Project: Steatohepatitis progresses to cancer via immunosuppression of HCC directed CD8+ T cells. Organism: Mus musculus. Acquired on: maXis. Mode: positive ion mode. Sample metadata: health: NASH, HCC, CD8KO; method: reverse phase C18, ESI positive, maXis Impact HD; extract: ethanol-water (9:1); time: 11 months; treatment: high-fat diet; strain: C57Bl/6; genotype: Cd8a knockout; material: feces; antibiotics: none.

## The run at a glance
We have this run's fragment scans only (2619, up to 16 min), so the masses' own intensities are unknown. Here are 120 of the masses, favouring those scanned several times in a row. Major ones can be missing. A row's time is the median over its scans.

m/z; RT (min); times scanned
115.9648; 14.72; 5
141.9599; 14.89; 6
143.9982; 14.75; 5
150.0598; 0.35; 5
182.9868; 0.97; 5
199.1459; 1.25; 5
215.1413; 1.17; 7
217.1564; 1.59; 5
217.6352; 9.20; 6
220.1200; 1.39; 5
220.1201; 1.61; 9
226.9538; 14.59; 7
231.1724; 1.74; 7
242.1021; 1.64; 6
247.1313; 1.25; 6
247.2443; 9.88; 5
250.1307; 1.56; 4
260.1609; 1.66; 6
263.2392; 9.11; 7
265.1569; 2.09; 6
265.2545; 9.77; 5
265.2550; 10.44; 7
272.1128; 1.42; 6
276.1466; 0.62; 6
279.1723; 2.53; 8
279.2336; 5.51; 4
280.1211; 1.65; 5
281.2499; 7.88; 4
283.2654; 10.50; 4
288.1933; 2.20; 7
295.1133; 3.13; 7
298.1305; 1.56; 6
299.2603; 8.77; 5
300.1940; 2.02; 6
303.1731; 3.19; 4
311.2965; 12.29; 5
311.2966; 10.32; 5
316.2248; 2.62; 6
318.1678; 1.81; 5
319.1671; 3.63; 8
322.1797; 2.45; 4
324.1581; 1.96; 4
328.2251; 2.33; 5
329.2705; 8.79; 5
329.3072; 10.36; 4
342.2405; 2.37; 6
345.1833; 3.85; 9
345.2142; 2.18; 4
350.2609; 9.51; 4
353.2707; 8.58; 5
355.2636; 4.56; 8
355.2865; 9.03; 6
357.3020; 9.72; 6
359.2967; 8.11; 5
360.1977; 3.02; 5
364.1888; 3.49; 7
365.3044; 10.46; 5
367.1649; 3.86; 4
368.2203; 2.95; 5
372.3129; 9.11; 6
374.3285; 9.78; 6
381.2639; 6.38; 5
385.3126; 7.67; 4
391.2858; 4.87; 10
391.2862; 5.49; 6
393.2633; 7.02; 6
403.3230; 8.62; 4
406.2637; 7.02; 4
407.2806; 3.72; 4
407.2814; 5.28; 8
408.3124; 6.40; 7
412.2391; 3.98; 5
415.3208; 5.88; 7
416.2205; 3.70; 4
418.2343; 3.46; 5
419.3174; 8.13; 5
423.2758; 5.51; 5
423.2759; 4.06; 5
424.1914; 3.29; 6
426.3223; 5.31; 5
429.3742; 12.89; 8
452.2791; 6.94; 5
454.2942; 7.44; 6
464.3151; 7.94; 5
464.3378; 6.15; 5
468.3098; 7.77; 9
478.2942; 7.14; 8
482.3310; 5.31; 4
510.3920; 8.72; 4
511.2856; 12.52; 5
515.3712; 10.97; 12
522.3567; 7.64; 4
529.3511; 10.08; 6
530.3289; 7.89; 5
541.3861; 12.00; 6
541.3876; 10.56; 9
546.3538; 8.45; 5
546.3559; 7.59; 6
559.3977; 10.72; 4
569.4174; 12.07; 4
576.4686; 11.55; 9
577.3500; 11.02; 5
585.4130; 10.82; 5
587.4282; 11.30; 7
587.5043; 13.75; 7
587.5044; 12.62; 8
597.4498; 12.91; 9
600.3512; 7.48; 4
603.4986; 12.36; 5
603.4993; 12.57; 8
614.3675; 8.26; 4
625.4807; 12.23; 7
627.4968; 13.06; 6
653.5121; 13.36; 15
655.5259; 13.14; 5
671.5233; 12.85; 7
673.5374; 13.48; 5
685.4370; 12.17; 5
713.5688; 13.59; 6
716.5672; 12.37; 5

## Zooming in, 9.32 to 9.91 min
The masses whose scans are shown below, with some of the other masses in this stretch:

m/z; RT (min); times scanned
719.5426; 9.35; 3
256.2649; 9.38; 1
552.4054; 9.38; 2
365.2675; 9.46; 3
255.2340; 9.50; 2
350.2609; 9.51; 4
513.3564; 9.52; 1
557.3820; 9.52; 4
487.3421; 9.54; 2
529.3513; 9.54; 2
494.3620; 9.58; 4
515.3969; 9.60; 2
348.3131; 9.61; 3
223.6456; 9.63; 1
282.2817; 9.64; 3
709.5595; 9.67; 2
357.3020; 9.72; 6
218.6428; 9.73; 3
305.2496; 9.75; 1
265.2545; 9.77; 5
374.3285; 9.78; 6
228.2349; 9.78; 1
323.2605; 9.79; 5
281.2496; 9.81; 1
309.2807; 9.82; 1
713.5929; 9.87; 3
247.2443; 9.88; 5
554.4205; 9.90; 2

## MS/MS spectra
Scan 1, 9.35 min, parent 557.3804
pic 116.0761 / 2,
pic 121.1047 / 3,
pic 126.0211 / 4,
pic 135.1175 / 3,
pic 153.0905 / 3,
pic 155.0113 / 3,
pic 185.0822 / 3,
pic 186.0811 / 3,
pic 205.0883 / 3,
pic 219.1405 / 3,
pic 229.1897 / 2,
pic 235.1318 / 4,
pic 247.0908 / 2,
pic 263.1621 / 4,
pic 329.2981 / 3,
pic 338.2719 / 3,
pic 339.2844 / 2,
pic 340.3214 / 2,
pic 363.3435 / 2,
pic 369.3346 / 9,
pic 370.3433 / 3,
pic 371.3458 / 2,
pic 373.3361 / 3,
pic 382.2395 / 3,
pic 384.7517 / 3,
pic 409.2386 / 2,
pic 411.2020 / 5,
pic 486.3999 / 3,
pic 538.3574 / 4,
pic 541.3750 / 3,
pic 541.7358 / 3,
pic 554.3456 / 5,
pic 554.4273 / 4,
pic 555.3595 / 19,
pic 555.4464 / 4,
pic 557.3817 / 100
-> Tentative composition C32H54NaO6+. This scan alone may not settle the call.

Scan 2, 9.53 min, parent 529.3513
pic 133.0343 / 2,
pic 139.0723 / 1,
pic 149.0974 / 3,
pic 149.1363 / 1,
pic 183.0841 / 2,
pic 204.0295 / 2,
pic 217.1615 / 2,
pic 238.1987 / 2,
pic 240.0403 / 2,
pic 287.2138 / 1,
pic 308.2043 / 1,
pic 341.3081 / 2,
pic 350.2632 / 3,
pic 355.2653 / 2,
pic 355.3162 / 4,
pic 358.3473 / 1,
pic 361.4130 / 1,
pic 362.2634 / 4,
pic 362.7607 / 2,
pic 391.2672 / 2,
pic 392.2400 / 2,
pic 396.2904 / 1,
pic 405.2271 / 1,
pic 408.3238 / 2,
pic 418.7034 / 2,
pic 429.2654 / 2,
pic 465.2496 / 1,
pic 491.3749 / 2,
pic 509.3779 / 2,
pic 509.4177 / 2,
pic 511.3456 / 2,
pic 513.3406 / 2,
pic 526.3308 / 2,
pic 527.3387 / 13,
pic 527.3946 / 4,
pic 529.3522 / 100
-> Tentative composition C30H50NaO6+. This scan alone may not settle the call.

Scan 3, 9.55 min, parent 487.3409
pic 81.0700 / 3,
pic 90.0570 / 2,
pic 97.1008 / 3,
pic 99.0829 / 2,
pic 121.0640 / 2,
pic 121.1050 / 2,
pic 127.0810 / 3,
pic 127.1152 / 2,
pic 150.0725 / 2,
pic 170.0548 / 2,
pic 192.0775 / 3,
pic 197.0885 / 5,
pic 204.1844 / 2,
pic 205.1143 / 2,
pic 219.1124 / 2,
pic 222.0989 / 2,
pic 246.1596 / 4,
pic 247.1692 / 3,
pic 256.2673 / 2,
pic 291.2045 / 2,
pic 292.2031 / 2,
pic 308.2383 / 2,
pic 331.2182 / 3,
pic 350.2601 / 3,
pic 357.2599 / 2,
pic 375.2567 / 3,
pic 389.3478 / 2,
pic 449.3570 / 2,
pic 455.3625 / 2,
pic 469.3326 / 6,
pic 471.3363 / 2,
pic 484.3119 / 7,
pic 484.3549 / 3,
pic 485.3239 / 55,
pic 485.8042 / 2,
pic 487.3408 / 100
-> Tentative composition C30H47O5+. This scan alone may not settle the call.

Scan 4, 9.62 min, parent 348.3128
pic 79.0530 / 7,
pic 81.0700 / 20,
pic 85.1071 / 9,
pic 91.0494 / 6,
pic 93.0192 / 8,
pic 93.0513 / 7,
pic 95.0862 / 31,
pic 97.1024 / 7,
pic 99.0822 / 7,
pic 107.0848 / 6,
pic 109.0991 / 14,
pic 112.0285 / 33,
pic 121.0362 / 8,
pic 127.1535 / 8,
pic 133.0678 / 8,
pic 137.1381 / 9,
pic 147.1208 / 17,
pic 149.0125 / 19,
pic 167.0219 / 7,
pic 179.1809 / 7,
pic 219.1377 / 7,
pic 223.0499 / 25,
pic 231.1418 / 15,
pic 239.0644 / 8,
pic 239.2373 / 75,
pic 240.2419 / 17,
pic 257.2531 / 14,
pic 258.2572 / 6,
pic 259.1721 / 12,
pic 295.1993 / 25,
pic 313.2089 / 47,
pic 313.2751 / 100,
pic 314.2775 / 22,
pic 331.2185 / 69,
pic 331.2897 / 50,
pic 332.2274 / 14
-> Composition C19H42NO4+; not identified further. This scan alone may not settle the call. Some main peaks are unassigned, so the spectrum may be mixed.

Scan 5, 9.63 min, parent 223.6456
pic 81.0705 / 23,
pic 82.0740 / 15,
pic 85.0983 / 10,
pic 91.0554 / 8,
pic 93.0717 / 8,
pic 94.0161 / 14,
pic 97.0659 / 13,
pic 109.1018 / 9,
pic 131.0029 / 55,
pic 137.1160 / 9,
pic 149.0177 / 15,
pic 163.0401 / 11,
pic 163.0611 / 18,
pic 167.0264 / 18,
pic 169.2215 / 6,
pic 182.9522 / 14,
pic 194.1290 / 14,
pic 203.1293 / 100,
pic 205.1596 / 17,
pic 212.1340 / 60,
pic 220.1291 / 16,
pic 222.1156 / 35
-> Formula: undetermined. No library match.

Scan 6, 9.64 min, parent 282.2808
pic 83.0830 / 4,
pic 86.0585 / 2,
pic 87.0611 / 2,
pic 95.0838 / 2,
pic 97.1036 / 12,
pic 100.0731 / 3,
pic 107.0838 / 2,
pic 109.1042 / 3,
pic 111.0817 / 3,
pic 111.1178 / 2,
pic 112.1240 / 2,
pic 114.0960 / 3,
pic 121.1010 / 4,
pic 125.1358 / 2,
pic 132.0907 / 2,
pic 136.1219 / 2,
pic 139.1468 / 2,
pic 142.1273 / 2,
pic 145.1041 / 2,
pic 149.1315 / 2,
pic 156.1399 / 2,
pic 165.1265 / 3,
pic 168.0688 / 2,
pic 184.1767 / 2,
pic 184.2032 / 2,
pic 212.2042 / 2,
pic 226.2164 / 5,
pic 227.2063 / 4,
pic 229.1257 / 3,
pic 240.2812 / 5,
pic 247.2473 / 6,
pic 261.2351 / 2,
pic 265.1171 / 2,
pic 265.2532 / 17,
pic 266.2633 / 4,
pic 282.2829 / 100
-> Likely the lipid FA 18:1 amide (C18H35NO, [M+H]+).

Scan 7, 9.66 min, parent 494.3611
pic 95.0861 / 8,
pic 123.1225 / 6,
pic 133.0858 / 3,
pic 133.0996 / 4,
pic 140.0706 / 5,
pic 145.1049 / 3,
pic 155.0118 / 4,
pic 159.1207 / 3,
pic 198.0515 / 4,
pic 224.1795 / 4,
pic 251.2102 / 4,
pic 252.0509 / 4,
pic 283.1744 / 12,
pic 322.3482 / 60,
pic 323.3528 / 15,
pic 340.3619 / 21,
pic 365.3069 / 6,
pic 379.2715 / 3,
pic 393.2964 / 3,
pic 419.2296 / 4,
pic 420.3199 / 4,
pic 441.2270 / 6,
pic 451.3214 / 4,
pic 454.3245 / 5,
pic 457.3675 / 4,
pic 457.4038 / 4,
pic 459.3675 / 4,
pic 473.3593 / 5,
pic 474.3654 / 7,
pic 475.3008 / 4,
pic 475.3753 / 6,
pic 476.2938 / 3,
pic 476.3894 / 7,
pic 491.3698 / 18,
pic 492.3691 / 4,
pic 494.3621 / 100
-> Likely the lipid LPE O-20:1 (C25H52NO6P, [M+H]+).
Peak formulas, by exact mass: m/z 95.0861 C7H11+; m/z 140.0706 C7H10NO2+; m/z 155.0118 C3H8O5P+; m/z 322.3482 C22H44N+ loss of C3H9O6P; m/z 340.3619 C22H46NO+ loss of C3H7O5P; m/z 365.3069 C23H41O3+; m/z 451.3214 C23H48O6P+ loss of C2H5N; m/z 494.3621 C25H53NO6P+ precursor

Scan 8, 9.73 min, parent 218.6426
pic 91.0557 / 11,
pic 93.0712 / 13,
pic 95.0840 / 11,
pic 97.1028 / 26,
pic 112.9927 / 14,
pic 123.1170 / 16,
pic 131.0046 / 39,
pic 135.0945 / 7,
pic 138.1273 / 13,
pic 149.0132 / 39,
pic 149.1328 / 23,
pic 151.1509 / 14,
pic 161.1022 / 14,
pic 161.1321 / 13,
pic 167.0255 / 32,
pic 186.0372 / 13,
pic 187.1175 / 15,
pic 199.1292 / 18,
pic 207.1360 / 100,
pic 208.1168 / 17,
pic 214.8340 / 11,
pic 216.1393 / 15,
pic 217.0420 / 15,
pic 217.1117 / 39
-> Formula: undetermined. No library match.

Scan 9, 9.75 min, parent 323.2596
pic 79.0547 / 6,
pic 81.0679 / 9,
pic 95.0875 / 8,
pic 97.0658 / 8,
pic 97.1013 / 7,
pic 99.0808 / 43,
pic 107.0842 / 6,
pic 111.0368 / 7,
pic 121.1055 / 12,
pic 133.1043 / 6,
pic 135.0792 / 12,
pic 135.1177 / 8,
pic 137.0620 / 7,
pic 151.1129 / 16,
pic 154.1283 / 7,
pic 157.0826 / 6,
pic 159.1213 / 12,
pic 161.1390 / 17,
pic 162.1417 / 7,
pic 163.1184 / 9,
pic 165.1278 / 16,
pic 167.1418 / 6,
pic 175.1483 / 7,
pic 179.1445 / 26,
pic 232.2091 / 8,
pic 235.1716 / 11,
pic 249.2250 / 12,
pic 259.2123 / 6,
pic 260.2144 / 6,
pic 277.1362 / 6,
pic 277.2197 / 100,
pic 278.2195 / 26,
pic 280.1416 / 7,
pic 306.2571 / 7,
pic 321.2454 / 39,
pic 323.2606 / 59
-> Composition C20H35O3+; not identified further.
Peak formulas, by exact mass: m/z 79.0547 C6H7+; m/z 95.0875 C7H11+; m/z 97.0658 C6H9O+; m/z 97.1013 C7H13+; m/z 99.0808 C6H11O+; m/z 135.1177 C10H15+ loss of C10H20O3; m/z 151.1129 C10H15O+ loss of C10H20O2; m/z 165.1278 C11H17O+ loss of C9H18O2; m/z 175.1483 C13H19+ loss of C7H16O3; m/z 179.1445 C12H19O+ loss of C8H16O2; m/z 235.1716 C15H23O2+ loss of C5H12O; m/z 249.2250 C17H29O+ loss of C3H6O2; m/z 277.2197 C18H29O2+ loss of C2H6O; m/z 323.2606 C20H35O3+ precursor

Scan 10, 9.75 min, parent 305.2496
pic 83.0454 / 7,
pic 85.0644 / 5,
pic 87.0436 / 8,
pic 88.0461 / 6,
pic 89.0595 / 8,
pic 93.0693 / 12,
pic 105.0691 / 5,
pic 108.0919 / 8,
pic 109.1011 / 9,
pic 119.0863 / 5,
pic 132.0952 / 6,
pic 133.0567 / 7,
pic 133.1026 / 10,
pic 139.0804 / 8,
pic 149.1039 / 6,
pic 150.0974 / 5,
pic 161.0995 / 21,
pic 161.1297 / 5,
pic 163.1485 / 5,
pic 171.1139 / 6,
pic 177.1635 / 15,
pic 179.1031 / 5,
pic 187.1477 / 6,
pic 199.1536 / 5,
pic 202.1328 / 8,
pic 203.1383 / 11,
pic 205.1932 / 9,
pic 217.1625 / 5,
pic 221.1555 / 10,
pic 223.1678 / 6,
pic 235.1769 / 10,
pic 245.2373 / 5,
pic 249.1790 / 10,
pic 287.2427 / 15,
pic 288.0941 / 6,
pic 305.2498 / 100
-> Tentative composition C20H33O2+.

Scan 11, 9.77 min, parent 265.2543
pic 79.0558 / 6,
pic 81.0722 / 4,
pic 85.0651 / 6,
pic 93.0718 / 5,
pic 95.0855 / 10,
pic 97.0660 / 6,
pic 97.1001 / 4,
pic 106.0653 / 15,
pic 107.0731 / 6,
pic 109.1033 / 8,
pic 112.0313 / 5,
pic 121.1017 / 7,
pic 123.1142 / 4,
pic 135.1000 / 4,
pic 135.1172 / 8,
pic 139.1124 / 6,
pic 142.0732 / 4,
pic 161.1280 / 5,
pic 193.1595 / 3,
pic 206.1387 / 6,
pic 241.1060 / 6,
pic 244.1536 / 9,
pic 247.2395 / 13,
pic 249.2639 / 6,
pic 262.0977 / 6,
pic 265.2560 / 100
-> Tentative composition C18H33O+. May be an in-source fragment.

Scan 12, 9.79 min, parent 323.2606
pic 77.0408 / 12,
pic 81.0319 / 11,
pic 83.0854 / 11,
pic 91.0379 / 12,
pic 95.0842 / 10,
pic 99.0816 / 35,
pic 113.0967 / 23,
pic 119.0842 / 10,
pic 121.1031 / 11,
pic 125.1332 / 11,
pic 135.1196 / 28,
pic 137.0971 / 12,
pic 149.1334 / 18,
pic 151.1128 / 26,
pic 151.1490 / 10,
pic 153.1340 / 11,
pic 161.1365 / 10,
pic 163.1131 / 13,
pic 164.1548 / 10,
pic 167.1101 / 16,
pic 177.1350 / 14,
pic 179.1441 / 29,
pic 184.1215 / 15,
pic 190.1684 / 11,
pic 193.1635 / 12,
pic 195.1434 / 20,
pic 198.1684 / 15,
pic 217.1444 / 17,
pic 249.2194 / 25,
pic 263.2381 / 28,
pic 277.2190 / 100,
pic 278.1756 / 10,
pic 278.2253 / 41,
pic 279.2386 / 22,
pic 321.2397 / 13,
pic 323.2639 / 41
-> Tentative composition C20H35O3+.
Peak formulas, by exact mass: m/z 83.0854 C6H11+; m/z 91.0379 C3H7O3+; m/z 99.0816 C6H11O+; m/z 113.0967 C7H13O+; m/z 121.1031 C9H13+; m/z 125.1332 C9H17+ loss of C11H18O3; m/z 137.0971 C9H13O+ loss of C11H22O2; m/z 149.1334 C11H17+ loss of C9H18O3; m/z 151.1128 C10H15O+ loss of C10H20O2; m/z 151.1490 C11H19+ loss of C9H16O3; m/z 163.1131 C11H15O+ loss of C9H20O2; m/z 179.1441 C12H19O+ loss of C8H16O2; m/z 263.2381 C18H31O+ loss of C2H4O2; m/z 277.2190 C18H29O2+ loss of C2H6O

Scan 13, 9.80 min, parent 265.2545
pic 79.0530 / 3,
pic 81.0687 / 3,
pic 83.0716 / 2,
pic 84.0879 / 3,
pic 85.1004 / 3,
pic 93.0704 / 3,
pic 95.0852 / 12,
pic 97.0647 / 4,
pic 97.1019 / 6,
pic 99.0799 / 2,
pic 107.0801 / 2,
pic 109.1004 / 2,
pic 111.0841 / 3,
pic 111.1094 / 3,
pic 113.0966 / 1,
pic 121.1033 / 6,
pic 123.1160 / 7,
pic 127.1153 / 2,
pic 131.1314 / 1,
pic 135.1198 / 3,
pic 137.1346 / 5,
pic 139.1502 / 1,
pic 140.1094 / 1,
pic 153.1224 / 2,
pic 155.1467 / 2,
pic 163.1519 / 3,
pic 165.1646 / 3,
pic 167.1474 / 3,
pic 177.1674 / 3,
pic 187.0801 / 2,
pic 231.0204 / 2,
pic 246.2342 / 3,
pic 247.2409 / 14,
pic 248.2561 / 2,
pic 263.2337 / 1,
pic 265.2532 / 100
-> Composition C18H33O+; not identified further. May be an in-source fragment.

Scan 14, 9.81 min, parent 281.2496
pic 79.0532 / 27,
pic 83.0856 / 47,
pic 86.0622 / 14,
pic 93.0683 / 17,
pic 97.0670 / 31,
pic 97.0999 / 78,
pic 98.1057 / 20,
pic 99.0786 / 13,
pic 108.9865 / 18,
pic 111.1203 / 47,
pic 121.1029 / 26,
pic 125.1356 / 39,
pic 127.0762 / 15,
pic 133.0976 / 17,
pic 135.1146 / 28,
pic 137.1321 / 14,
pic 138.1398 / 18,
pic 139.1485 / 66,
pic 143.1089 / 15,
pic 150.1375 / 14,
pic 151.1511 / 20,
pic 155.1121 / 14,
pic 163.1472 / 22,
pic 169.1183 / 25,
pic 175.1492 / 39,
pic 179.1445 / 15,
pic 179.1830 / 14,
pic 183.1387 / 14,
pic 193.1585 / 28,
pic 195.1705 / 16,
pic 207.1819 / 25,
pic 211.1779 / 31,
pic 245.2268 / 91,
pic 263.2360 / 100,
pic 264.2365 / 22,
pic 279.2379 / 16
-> Low-mass fragments fit 143.1089 C8H15O2+, 139.1485 C10H19+, 121.1029 C9H13+, 83.0856 C6H11+. Formula: undetermined. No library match.

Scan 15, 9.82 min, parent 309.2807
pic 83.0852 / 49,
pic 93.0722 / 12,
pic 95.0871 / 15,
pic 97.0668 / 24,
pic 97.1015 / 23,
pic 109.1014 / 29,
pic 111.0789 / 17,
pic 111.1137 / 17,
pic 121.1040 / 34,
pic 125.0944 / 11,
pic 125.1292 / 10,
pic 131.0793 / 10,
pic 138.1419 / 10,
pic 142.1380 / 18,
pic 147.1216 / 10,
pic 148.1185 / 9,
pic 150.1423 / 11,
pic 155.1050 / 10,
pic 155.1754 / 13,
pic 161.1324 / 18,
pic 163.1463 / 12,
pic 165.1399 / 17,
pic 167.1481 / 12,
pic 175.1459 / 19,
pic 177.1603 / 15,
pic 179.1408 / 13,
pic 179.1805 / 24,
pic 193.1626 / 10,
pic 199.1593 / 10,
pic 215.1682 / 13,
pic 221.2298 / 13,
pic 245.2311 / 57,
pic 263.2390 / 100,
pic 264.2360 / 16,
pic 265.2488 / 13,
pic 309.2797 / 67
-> Tentatively the lipid FA 18:2 ethyl ester (C20H36O2, [M+H]+).

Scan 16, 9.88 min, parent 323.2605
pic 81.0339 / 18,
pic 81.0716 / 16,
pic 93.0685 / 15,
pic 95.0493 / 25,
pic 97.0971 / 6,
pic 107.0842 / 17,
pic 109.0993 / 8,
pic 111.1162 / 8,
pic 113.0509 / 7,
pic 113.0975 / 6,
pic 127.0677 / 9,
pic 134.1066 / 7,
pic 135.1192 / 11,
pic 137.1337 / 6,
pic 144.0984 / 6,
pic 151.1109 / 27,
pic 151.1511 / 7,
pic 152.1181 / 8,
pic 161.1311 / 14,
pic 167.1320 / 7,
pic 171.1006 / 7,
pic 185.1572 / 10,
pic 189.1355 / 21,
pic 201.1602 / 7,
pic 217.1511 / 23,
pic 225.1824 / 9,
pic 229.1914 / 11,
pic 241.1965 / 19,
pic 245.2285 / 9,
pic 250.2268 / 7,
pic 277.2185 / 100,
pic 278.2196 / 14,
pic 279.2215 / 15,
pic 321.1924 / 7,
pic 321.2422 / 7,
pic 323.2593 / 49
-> Tentative composition C20H35O3+.
Peak formulas, by exact mass: m/z 81.0339 C5H5O+; m/z 81.0716 C6H9+; m/z 95.0493 C6H7O+; m/z 111.1162 C8H15+; m/z 113.0975 C7H13O+; m/z 137.1337 C10H17+ loss of C10H18O3; m/z 241.1965 C18H25+; m/z 245.2285 C18H29+ loss of C2H6O3; m/z 277.2185 C18H29O2+ loss of C2H6O; m/z 323.2593 C20H35O3+ precursor

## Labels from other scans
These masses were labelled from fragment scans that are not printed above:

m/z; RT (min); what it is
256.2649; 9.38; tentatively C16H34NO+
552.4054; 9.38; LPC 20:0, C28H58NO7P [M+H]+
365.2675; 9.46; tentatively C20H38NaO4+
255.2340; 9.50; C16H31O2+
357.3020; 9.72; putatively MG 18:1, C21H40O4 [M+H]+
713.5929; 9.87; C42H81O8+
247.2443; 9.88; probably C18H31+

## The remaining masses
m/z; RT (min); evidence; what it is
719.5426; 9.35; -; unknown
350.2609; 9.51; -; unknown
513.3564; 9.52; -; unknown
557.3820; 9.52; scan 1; tentatively C32H54NaO6+
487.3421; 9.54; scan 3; tentatively C30H47O5+
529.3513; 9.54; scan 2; tentatively C30H50NaO6+
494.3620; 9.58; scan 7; likely LPE O-20:1, C25H52NO6P [M+H]+
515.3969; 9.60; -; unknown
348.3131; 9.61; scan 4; probably C19H42NO4+ (the spectrum may be mixed)
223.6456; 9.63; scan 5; unknown
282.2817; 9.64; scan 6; likely FA 18:1 amide, C18H35NO [M+H]+, usually a lab contaminant
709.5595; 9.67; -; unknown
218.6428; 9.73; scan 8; unknown
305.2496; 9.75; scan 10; tentatively C20H33O2+
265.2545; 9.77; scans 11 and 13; tentatively C18H33O+
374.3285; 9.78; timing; probably [M+NH4]+ of the molecule that gives 357.3020 (putatively MG 18:1)
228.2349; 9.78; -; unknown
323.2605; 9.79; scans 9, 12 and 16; C20H35O3+
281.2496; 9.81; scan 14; unknown
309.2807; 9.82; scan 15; tentatively FA 18:2 ethyl ester, C20H36O2 [M+H]+
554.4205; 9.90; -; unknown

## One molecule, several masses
- At 9.72 min, 2 masses probably come from one molecule, putatively MG 18:1 (C21H40O4): 357.3020 [M+H]+ and 374.3285 [M+NH4]+.